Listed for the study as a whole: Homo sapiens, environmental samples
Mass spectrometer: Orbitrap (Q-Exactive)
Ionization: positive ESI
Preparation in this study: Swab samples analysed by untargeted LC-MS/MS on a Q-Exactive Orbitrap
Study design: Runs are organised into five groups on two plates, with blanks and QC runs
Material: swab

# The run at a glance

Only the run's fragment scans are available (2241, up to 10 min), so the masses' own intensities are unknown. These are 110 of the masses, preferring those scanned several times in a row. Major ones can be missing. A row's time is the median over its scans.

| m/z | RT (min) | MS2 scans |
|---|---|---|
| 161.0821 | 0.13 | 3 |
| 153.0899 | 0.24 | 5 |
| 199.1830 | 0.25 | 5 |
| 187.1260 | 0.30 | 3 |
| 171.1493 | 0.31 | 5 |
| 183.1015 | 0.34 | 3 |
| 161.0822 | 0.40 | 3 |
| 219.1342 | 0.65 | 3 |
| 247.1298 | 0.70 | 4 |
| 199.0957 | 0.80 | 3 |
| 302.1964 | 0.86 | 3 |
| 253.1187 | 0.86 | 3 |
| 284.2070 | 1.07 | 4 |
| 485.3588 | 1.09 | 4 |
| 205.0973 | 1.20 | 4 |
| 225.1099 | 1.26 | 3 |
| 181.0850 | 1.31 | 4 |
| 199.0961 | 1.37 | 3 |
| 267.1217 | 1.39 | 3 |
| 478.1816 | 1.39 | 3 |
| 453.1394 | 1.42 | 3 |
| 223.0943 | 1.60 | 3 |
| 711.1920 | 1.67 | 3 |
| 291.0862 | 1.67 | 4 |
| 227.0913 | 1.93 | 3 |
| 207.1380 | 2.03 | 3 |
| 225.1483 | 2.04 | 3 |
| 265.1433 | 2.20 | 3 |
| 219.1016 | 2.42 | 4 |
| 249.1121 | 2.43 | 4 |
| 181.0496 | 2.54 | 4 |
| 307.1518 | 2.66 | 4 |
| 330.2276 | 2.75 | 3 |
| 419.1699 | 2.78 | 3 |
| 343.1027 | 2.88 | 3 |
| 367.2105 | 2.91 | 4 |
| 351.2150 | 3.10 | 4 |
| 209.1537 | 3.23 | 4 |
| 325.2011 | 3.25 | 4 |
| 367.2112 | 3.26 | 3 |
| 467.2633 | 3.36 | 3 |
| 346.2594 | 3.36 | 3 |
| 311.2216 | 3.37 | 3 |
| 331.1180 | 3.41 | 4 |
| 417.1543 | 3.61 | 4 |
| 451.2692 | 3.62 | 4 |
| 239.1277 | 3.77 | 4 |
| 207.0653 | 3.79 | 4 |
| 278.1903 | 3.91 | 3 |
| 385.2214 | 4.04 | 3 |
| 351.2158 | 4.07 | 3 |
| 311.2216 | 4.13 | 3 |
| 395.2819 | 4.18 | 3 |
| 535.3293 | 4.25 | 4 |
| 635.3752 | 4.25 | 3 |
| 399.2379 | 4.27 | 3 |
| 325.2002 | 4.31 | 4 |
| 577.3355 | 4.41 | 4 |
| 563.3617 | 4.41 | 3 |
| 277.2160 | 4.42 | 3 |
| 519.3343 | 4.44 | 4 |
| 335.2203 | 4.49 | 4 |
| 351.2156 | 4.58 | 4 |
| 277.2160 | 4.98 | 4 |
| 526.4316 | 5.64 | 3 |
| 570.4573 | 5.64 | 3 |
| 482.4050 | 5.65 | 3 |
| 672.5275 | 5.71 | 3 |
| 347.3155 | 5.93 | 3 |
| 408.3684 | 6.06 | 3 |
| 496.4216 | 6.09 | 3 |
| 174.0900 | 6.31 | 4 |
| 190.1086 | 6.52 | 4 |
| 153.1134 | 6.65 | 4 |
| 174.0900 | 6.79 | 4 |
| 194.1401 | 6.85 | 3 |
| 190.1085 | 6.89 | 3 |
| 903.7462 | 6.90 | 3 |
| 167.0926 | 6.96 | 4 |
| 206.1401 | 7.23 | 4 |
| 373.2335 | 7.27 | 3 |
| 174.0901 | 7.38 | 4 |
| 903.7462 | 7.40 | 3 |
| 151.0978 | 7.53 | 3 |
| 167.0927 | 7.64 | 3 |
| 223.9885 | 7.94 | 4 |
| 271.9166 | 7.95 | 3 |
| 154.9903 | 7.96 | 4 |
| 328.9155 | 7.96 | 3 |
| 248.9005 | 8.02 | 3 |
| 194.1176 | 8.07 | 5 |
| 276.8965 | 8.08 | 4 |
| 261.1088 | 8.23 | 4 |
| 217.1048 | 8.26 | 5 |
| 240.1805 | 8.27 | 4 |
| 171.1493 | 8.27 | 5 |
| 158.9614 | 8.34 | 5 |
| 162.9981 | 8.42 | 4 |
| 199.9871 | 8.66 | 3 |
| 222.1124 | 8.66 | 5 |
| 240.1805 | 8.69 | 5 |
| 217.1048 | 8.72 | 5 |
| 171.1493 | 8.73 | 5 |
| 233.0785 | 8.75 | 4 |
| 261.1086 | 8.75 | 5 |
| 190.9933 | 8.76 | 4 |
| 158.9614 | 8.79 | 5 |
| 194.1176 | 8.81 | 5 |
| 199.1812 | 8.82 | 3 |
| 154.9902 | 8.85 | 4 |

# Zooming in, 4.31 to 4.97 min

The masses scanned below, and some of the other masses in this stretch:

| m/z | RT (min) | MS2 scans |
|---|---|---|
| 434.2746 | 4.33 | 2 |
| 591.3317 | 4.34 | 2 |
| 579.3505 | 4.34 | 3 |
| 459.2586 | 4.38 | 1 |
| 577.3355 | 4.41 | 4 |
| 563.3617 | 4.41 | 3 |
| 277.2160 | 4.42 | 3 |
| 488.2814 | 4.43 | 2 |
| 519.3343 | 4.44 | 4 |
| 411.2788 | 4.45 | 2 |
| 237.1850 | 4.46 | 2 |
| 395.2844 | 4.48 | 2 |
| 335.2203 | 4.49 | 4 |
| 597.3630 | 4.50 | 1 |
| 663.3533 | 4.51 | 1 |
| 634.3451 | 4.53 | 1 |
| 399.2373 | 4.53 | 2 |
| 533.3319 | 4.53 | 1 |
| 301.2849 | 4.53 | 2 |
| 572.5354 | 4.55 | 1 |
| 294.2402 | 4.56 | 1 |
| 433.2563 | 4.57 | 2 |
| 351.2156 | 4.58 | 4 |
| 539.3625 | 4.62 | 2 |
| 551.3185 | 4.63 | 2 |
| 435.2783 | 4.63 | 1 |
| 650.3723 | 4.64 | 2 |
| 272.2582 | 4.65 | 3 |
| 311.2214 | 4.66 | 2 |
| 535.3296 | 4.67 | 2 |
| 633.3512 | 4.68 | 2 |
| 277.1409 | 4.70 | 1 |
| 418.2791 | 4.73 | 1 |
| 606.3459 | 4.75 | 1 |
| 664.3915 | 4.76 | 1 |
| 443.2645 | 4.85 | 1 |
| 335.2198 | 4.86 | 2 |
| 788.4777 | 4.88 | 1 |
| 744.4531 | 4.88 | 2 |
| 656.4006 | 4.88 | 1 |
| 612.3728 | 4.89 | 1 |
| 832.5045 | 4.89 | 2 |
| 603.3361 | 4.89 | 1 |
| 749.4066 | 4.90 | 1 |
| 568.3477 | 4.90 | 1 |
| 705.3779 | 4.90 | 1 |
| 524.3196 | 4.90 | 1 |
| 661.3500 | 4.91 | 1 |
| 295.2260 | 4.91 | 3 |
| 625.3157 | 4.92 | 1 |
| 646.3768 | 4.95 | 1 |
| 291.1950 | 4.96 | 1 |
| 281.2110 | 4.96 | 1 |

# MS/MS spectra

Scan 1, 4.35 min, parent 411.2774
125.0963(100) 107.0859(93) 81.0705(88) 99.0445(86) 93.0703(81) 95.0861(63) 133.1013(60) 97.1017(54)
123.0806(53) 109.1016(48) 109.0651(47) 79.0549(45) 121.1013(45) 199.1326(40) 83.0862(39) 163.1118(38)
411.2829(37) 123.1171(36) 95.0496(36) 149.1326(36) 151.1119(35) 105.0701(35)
Small ions: 163.1118 C11H15O+, 151.1119 C10H15O+, 149.1326 C11H17+, 133.1013 C10H13+, 123.1171 C9H15+, 121.1013 C9H13+, 109.1016 C8H13+, 109.0651 C7H9O+, 107.0859 C8H11+, 105.0701 C8H9+, 99.0445 C5H7O2+, 97.1017 C7H13+, 95.0861 C7H11+, 95.0496 C6H7O+, 93.0703 C7H9+, 83.0862 C6H11+, 81.0705 C6H9+, 79.0549 C6H7+. No formula scored well. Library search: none.

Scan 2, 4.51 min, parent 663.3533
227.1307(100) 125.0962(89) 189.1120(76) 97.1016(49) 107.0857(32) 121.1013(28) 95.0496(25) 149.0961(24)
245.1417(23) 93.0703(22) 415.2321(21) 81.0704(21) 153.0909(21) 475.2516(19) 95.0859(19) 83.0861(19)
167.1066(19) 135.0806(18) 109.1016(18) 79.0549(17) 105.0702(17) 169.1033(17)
Small ions: 149.0961 C10H13O+, 121.1013 C9H13+, 109.1016 C8H13+, 107.0857 C8H11+, 105.0702 C8H9+, 97.1016 C7H13+, 95.0859 C7H11+, 95.0496 C6H7O+, 93.0703 C7H9+, 83.0861 C6H11+, 81.0704 C6H9+, 79.0549 C6H7+. No formula scored well. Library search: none.

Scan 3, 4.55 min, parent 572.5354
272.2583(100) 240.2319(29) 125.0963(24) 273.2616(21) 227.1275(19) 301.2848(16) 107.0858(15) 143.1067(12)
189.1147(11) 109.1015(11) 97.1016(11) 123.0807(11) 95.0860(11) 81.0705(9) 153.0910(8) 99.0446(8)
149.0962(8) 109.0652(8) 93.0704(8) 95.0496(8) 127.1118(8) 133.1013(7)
Small ions: 149.0962 C10H13O+, 143.1067 C8H15O2+, 133.1013 C10H13+, 127.1118 C8H15O+, 109.1015 C8H13+, 109.0652 C7H9O+, 107.0858 C8H11+, 99.0446 C5H7O2+, 97.1016 C7H13+, 95.0860 C7H11+, 95.0496 C6H7O+, 93.0704 C7H9+, 81.0705 C6H9+. No formula scored well. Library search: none.

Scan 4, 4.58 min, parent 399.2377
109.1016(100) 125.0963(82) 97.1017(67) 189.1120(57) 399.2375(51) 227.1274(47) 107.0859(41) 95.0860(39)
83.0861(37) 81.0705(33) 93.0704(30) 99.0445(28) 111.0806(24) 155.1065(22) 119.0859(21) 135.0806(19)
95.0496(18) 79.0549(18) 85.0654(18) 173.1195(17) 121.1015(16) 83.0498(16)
Ion formula probably C21H35O7+. This scan alone may not settle the call.
Peaks:
- 79.0549: C6H7+
- 81.0705: C6H9+
- 83.0498: C5H7O+
- 83.0861: C6H11+
- 85.0654: C5H9O+
- 93.0704: C7H9+
- 95.0496: C6H7O+
- 95.0860: C7H11+
- 97.1017: C7H13+
- 99.0445: C5H7O2+
- 107.0859: C8H11+
- 109.1016: C8H13+
- 111.0806: C7H11O+
- 119.0859: C9H11+
- 121.1015: C9H13+
- 155.1065: C9H15O2+
- 189.1120: C9H17O4+
- 227.1274: C12H19O4+
- 399.2375: C21H35O7+ precursor

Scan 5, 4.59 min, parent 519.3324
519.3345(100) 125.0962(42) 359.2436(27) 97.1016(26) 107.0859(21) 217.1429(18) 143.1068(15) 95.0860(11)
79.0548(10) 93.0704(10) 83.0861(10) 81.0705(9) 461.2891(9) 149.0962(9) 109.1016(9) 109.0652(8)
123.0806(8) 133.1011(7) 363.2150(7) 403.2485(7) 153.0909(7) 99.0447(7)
Ion formula probably C30H47O7+. This scan alone may not settle the call.
Peaks:
- 79.0548: C6H7+
- 81.0705: C6H9+
- 83.0861: C6H11+
- 93.0704: C7H9+
- 95.0860: C7H11+
- 97.1016: C7H13+
- 99.0447: C5H7O2+
- 107.0859: C8H11+
- 109.0652: C7H9O+
- 109.1016: C8H13+
- 133.1011: C10H13+
- 143.1068: C8H15O2+
- 149.0962: C10H13O+
- 153.0909: C9H13O2+
- 217.1429: C11H21O4+
- 359.2436: C19H35O6+
- 403.2485: C24H35O5+
- 461.2891: C27H41O6+ (loss of C3H6O)
- 519.3345: C30H47O7+ precursor

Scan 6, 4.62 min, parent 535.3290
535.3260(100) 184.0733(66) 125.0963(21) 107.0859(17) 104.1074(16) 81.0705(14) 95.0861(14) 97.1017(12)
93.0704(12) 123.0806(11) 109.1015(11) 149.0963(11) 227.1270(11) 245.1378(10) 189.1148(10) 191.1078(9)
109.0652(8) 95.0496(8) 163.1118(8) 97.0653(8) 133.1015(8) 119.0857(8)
Small ions: 163.1118 C11H15O+, 149.0963 C10H13O+, 133.1015 C10H13+, 119.0857 C9H11+, 109.1015 C8H13+, 109.0652 C7H9O+, 107.0859 C8H11+, 104.1074 C5H14NO+, 97.1017 C7H13+, 97.0653 C6H9O+, 95.0861 C7H11+, 95.0496 C6H7O+, 93.0704 C7H9+, 81.0705 C6H9+. Possible markers: 104.1074 (choline). Formula candidates: C29H48N2O5P+, score 0.12. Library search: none.

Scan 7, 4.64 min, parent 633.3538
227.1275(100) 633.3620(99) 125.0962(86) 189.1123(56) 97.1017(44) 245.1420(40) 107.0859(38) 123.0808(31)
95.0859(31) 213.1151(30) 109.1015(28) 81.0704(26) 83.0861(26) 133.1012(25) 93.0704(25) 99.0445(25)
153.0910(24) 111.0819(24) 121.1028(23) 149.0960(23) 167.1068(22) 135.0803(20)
Small ions: 149.0960 C10H13O+, 133.1012 C10H13+, 109.1015 C8H13+, 107.0859 C8H11+, 99.0445 C5H7O2+, 97.1017 C7H13+, 95.0859 C7H11+, 93.0704 C7H9+, 83.0861 C6H11+, 81.0704 C6H9+. Formula candidates: C37H49N2O7+, score 0.18. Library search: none.

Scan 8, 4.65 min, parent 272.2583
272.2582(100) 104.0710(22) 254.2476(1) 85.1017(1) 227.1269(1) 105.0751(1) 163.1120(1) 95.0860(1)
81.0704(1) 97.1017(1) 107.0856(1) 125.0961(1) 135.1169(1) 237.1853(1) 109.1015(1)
[M+H]+ of C16H33NO2; probably 2-(Dodecyldimethylammonio)acetate, CCCCCCCCCCCC[N+](C)(C)CC(=O)[O-] or a near isomer. Likely class: Carboxylic acids and derivatives.
Peaks:
- 85.1017: C6H13+
- 104.0710: C4H10NO2+
- 254.2476: C16H32NO+ (loss of H2O)
- 272.2582: C16H34NO2+ precursor

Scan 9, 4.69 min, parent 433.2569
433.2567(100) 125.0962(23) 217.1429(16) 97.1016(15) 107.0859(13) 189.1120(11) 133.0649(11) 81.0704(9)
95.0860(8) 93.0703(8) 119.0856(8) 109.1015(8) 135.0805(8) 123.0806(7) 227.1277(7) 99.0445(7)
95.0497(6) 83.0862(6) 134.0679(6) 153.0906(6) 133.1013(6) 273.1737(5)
Likely formula C23H38O6 ([M+Na]+, ion C23H38NaO6+). This ion alone may not settle the call.
Peaks:
- 81.0704: C6H9+
- 83.0862: C6H11+
- 93.0703: C7H9+
- 95.0497: C6H7O+
- 95.0860: C7H11+
- 97.1016: C7H13+
- 99.0445: C5H7O2+
- 107.0859: C8H11+
- 109.1015: C8H13+
- 119.0856: C9H11+
- 133.0649: C9H9O+
- 133.1013: C10H13+
- 153.0906: C9H13O2+
- 189.1120: C9H17O4+
- 217.1429: C11H21O4+
- 227.1277: C12H19O4+
- 433.2567: C23H38NaO6+ precursor

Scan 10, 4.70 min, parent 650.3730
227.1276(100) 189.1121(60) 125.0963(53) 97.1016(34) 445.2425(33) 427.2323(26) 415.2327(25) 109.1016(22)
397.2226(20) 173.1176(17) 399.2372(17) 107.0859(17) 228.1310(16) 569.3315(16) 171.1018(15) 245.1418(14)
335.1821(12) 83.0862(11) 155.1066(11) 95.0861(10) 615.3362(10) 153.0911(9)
Ion formula probably C31H56NO13+.
Peaks:
- 83.0862: C6H11+
- 95.0861: C7H11+
- 97.1016: C7H13+
- 107.0859: C8H11+
- 109.1016: C8H13+
- 153.0911: C9H13O2+
- 155.1066: C9H15O2+
- 171.1018: C9H15O3+
- 173.1176: C9H17O3+
- 189.1121: C9H17O4+
- 227.1276: C12H19O4+
- 245.1418: C15H19NO2+•
- 397.2226: C21H33O7+
- 399.2372: C21H35O7+
- 415.2327: C21H35O8+
- 427.2323: C22H35O8+
- 445.2425: C22H37O9+
- 569.3315: C30H49O10+
- 615.3362: C31H51O12+ (loss of H2O + NH3)

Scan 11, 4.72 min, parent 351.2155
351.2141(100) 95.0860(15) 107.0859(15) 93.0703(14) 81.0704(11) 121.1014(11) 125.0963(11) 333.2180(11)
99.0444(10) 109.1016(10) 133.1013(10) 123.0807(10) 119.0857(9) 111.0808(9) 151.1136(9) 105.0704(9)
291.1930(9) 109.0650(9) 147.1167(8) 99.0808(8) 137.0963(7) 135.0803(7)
Ion formula probably C18H32NaO5+.
Peaks:
- 81.0704: C6H9+
- 93.0703: C7H9+
- 95.0860: C7H11+
- 99.0444: C5H7O2+
- 99.0808: C6H11O+
- 105.0704: C8H9+
- 107.0859: C8H11+
- 109.0650: C7H9O+
- 109.1016: C8H13+
- 111.0808: C7H11O+
- 119.0857: C9H11+
- 121.1014: C9H13+
- 133.1013: C10H13+
- 137.0963: C9H13O+
- 147.1167: C11H15+
- 291.1930: C16H28NaO3+ (loss of C2H4O2)
- 351.2141: C18H32NaO5+ precursor

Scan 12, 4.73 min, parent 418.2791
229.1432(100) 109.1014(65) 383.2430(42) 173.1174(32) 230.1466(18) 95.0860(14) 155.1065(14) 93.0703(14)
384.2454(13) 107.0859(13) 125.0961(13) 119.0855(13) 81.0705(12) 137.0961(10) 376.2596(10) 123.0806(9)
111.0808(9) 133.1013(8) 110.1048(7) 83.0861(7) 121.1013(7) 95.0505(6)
Ion formula probably C21H40NO7+.
Peaks:
- 81.0705: C6H9+
- 83.0861: C6H11+
- 93.0703: C7H9+
- 95.0860: C7H11+
- 107.0859: C8H11+
- 109.1014: C8H13+
- 111.0808: C7H11O+
- 119.0855: C9H11+
- 121.1013: C9H13+
- 133.1013: C10H13+
- 137.0961: C9H13O+
- 155.1065: C9H15O2+
- 173.1174: C9H17O3+
- 229.1432: C12H21O4+
- 383.2430: C21H35O6+ (loss of H2O + NH3)

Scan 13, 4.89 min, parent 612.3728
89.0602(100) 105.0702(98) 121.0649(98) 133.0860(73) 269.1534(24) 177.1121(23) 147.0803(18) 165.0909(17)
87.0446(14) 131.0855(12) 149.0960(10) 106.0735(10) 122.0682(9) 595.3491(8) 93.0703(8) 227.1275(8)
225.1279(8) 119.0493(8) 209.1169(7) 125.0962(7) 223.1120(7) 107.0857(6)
Likely formula C32H50O10 ([M+NH4]+, ion C32H54NO10+).
Candidates for C32H50O10 [M+NH4]+, with the chance of each:
- CC(c1ccccc1)c1ccc(OCCOCCOCCOCCOCCOCCOCCOCCOCCO)cc1 (in silico) 0.09
- OCCOCCOCCOCCOCCOCCOCCOCCOCCOc1ccccc1CCc1ccccc1 (in silico) 0.03
- something else 0.88
Peaks:
- 87.0446: C4H7O2+
- 89.0602: C4H9O2+
- 93.0703: C7H9+
- 105.0702: C8H9+
- 107.0857: C8H11+
- 119.0493: C8H7O+
- 121.0649: C8H9O+
- 131.0855: C10H11+
- 133.0860: C6H13O3+
- 147.0803: C10H11O+
- 149.0960: C10H13O+
- 165.0909: C10H13O2+
- 177.1121: C8H17O4+
- 209.1169: C12H17O3+
- 223.1120: C16H15O+
- 225.1279: C16H17O+
- 227.1275: C12H19O4+
- 269.1534: C18H21O2+
- 595.3491: C32H51O10+ (loss of NH3)

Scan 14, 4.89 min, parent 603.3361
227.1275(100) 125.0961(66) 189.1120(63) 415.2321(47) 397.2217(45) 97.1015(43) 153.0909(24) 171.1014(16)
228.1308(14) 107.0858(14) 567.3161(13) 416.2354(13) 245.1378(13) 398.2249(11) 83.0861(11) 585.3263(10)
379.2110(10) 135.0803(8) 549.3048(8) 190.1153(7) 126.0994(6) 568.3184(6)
Ion formula probably C30H51O12+.
Peaks:
- 83.0861: C6H11+
- 97.1015: C7H13+
- 107.0858: C8H11+
- 153.0909: C9H13O2+
- 171.1014: C9H15O3+
- 189.1120: C9H17O4+
- 227.1275: C12H19O4+
- 245.1378: C12H21O5+
- 379.2110: C21H31O6+
- 397.2217: C21H33O7+
- 415.2321: C21H35O8+
- 549.3048: C30H45O9+ (loss of 3 H2O)
- 567.3161: C30H47O10+ (loss of 2 H2O)
- 585.3263: C30H49O11+ (loss of H2O)

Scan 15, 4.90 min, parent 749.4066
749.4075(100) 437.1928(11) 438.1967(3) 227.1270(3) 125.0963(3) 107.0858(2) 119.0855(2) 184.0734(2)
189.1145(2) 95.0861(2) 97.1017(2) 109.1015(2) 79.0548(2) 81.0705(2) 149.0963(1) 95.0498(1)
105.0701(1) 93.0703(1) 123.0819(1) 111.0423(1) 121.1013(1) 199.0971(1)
Likely formula C38H62O13 ([M+Na]+, ion C38H62NaO13+). This ion alone may not settle the call.
Peaks:
- 79.0548: C6H7+
- 81.0705: C6H9+
- 93.0703: C7H9+
- 95.0498: C6H7O+
- 95.0861: C7H11+
- 97.1017: C7H13+
- 105.0701: C8H9+
- 107.0858: C8H11+
- 109.1015: C8H13+
- 111.0423: C4H8NaO2+
- 119.0855: C9H11+
- 121.1013: C9H13+
- 149.0963: C10H13O+
- 199.0971: C10H15O4+
- 227.1270: C12H19O4+
- 749.4075: C38H62NaO13+ precursor

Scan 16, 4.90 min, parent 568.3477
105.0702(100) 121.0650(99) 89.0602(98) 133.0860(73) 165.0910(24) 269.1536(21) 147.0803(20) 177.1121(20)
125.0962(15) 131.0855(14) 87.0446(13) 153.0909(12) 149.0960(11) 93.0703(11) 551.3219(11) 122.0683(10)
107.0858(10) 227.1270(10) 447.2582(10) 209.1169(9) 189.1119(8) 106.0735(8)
Likely formula C30H46O9 ([M+NH4]+, ion C30H50NO9+).
Candidates for C30H46O9 [M+NH4]+, with the chance of each:
- CC(c1ccccc1)c1ccc(OCCOCCOCCOCCOCCOCCOCCOCCO)cc1 (in silico) 0.10
- something else 0.90
Peaks:
- 87.0446: C4H7O2+
- 89.0602: C4H9O2+
- 93.0703: C7H9+
- 105.0702: C8H9+
- 107.0858: C8H11+
- 121.0650: C8H9O+
- 131.0855: C10H11+
- 133.0860: C6H13O3+
- 147.0803: C10H11O+
- 149.0960: C10H13O+
- 153.0909: C9H13O2+
- 165.0910: C10H13O2+
- 177.1121: C8H17O4+
- 189.1119: C9H17O4+
- 209.1169: C12H17O3+
- 227.1270: C12H19O4+
- 269.1536: C18H21O2+
- 447.2582: C22H39O9+
- 551.3219: C30H47O9+ (loss of NH3)

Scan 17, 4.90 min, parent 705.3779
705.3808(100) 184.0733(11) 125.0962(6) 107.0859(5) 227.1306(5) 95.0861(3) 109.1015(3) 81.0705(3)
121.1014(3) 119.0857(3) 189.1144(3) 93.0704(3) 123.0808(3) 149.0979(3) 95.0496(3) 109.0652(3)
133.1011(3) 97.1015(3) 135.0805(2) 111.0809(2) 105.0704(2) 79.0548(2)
Small ions: 133.1011 C10H13+, 121.1014 C9H13+, 119.0857 C9H11+, 111.0809 C7H11O+, 109.1015 C8H13+, 109.0652 C7H9O+, 107.0859 C8H11+, 105.0704 C8H9+, 97.1015 C7H13+, 95.0861 C7H11+, 95.0496 C6H7O+, 93.0704 C7H9+, 81.0705 C6H9+, 79.0548 C6H7+. No formula scored well. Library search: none.

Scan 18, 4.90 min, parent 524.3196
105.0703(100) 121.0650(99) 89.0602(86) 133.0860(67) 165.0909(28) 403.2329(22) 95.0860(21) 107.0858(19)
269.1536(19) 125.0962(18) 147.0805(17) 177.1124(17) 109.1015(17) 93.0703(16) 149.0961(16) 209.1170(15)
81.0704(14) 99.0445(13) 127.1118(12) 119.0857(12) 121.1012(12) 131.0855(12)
Ion formula probably C28H46NO8+.
Peaks:
- 81.0704: C6H9+
- 93.0703: C7H9+
- 95.0860: C7H11+
- 99.0445: C5H7O2+
- 105.0703: C8H9+
- 107.0858: C8H11+
- 109.1015: C8H13+
- 119.0857: C9H11+
- 121.0650: C8H9O+
- 121.1012: C9H13+
- 127.1118: C8H15O+
- 131.0855: C10H11+
- 147.0805: C10H11O+
- 149.0961: C10H13O+
- 165.0909: C10H13O2+
- 209.1170: C12H17O3+
- 269.1536: C18H21O2+
- 403.2329: C20H35O8+

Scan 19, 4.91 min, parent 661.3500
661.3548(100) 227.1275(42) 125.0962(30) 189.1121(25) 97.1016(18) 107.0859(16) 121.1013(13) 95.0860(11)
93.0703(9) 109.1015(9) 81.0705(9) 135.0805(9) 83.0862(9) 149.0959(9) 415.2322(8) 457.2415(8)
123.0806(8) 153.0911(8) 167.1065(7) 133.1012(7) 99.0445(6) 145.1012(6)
Small ions: 149.0959 C10H13O+, 145.1012 C11H13+, 133.1012 C10H13+, 121.1013 C9H13+, 109.1015 C8H13+, 107.0859 C8H11+, 99.0445 C5H7O2+, 97.1016 C7H13+, 95.0860 C7H11+, 93.0703 C7H9+, 83.0862 C6H11+, 81.0705 C6H9+. Formula candidates: C36H54O9P+, score 0.22. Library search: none.

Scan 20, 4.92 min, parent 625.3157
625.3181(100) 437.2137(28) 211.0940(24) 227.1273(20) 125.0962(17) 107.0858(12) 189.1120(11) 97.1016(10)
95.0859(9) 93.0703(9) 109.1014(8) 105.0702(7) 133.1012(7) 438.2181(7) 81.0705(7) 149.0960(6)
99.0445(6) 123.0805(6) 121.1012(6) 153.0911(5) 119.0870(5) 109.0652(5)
Ion formula probably C30H50NaO12+.
Peaks:
- 81.0705: C6H9+
- 93.0703: C7H9+
- 95.0859: C7H11+
- 97.1016: C7H13+
- 99.0445: C5H7O2+
- 105.0702: C8H9+
- 107.0858: C8H11+
- 109.0652: C7H9O+
- 109.1014: C8H13+
- 121.1012: C9H13+
- 133.1012: C10H13+
- 149.0960: C10H13O+
- 153.0911: C9H13O2+
- 189.1120: C9H17O4+
- 211.0940: C9H16NaO4+
- 227.1273: C12H19O4+
- 437.2137: C21H34NaO8+
- 625.3181: C30H50NaO12+ precursor

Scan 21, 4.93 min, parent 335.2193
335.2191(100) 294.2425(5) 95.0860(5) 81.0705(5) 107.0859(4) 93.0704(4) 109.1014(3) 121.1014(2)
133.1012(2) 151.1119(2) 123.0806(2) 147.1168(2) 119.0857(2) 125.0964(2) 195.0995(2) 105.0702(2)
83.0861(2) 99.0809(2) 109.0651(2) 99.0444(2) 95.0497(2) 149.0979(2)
Composition C18H32NaO4+; not identified further.
Peaks:
- 81.0705: C6H9+
- 83.0861: C6H11+
- 93.0704: C7H9+
- 95.0497: C6H7O+
- 95.0860: C7H11+
- 99.0444: C5H7O2+
- 99.0809: C6H11O+
- 105.0702: C8H9+
- 107.0859: C8H11+
- 109.0651: C7H9O+
- 109.1014: C8H13+
- 119.0857: C9H11+
- 121.1014: C9H13+
- 133.1012: C10H13+
- 147.1168: C11H15+
- 151.1119: C10H15O+
- 195.0995: C9H16NaO3+
- 335.2191: C18H32NaO4+ precursor

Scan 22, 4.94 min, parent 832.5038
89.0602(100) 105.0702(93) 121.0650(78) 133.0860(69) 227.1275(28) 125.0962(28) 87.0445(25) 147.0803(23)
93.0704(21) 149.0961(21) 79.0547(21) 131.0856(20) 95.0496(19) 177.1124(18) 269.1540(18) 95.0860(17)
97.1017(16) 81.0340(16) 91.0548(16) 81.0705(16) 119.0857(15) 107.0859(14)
Ion formula probably C42H74NO15+.
Peaks:
- 79.0547: C6H7+
- 81.0340: C5H5O+
- 81.0705: C6H9+
- 87.0445: C4H7O2+
- 89.0602: C4H9O2+
- 91.0548: C7H7+
- 93.0704: C7H9+
- 95.0496: C6H7O+
- 95.0860: C7H11+
- 97.1017: C7H13+
- 105.0702: C8H9+
- 107.0859: C8H11+
- 119.0857: C9H11+
- 121.0650: C8H9O+
- 131.0856: C10H11+
- 133.0860: C6H13O3+
- 147.0803: C10H11O+
- 149.0961: C10H13O+
- 177.1124: C8H17O4+
- 227.1275: C12H19O4+
- 269.1540: C18H21O2+

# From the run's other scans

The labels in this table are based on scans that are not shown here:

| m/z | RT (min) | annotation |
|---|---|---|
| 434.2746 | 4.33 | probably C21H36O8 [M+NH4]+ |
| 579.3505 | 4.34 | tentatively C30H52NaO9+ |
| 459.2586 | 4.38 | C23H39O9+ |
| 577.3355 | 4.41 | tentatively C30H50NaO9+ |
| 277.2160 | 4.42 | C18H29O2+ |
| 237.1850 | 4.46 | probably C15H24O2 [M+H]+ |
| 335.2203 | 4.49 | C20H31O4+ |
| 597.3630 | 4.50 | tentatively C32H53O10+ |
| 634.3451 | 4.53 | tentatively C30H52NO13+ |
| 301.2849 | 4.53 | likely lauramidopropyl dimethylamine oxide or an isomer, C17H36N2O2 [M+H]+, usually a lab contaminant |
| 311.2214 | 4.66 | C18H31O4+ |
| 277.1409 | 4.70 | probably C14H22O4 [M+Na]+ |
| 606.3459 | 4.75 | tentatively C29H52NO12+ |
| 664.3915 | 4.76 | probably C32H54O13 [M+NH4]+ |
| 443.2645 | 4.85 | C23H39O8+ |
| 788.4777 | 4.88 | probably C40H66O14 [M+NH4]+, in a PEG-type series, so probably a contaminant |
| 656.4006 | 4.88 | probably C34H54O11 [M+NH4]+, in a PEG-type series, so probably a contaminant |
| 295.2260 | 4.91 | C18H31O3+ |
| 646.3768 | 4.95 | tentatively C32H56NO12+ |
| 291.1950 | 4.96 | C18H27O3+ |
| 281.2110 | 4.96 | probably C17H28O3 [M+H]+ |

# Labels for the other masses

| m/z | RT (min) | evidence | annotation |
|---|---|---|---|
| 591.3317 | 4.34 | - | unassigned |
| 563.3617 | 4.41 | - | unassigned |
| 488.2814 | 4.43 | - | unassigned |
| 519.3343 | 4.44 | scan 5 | tentatively C30H47O7+ |
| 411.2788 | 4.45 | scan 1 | unassigned |
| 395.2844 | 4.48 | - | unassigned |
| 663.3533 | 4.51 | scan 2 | unassigned |
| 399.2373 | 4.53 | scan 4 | tentatively C21H35O7+ |
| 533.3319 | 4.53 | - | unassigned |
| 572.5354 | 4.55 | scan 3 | unassigned |
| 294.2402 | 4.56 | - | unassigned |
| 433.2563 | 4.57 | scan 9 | probably C23H38O6 [M+Na]+ |
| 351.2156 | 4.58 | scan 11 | tentatively C18H32NaO5+ |
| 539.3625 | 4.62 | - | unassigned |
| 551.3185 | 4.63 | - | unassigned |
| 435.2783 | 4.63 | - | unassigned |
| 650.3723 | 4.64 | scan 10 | tentatively C31H56NO13+ |
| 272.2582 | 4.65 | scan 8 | likely 2-(Dodecyldimethylammonio)acetate or an isomer, C16H33NO2 [M+H]+, usually a lab contaminant |
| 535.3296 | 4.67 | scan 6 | unassigned |
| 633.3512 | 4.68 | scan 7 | unassigned |
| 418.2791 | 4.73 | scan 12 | tentatively C21H40NO7+ |
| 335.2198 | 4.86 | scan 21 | C18H32NaO4+ |
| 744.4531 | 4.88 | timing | probably [M+NH4]+ of the molecule that gives 749.4066 (C38H62O13) |
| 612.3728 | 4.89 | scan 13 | probably C32H50O10 [M+NH4]+, in a PEG-type series, so probably a contaminant |
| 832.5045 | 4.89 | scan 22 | tentatively C42H74NO15+, in a PEG-type series, so probably a contaminant |
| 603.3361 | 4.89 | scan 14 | tentatively C30H51O12+ |
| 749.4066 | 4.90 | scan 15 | probably C38H62O13 [M+Na]+ |
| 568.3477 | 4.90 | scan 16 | probably C30H46O9 [M+NH4]+, in a PEG-type series, so probably a contaminant |
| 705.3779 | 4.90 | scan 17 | unassigned |
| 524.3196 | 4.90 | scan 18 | tentatively C28H46NO8+, in a PEG-type series, so probably a contaminant |
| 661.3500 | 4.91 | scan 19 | unassigned |
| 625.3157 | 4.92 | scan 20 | tentatively C30H50NaO12+ |

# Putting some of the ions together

- At 4.90 min, 2 masses probably come from one molecule, C38H62O13: 749.4066 [M+Na]+ and 744.4531 [M+NH4]+.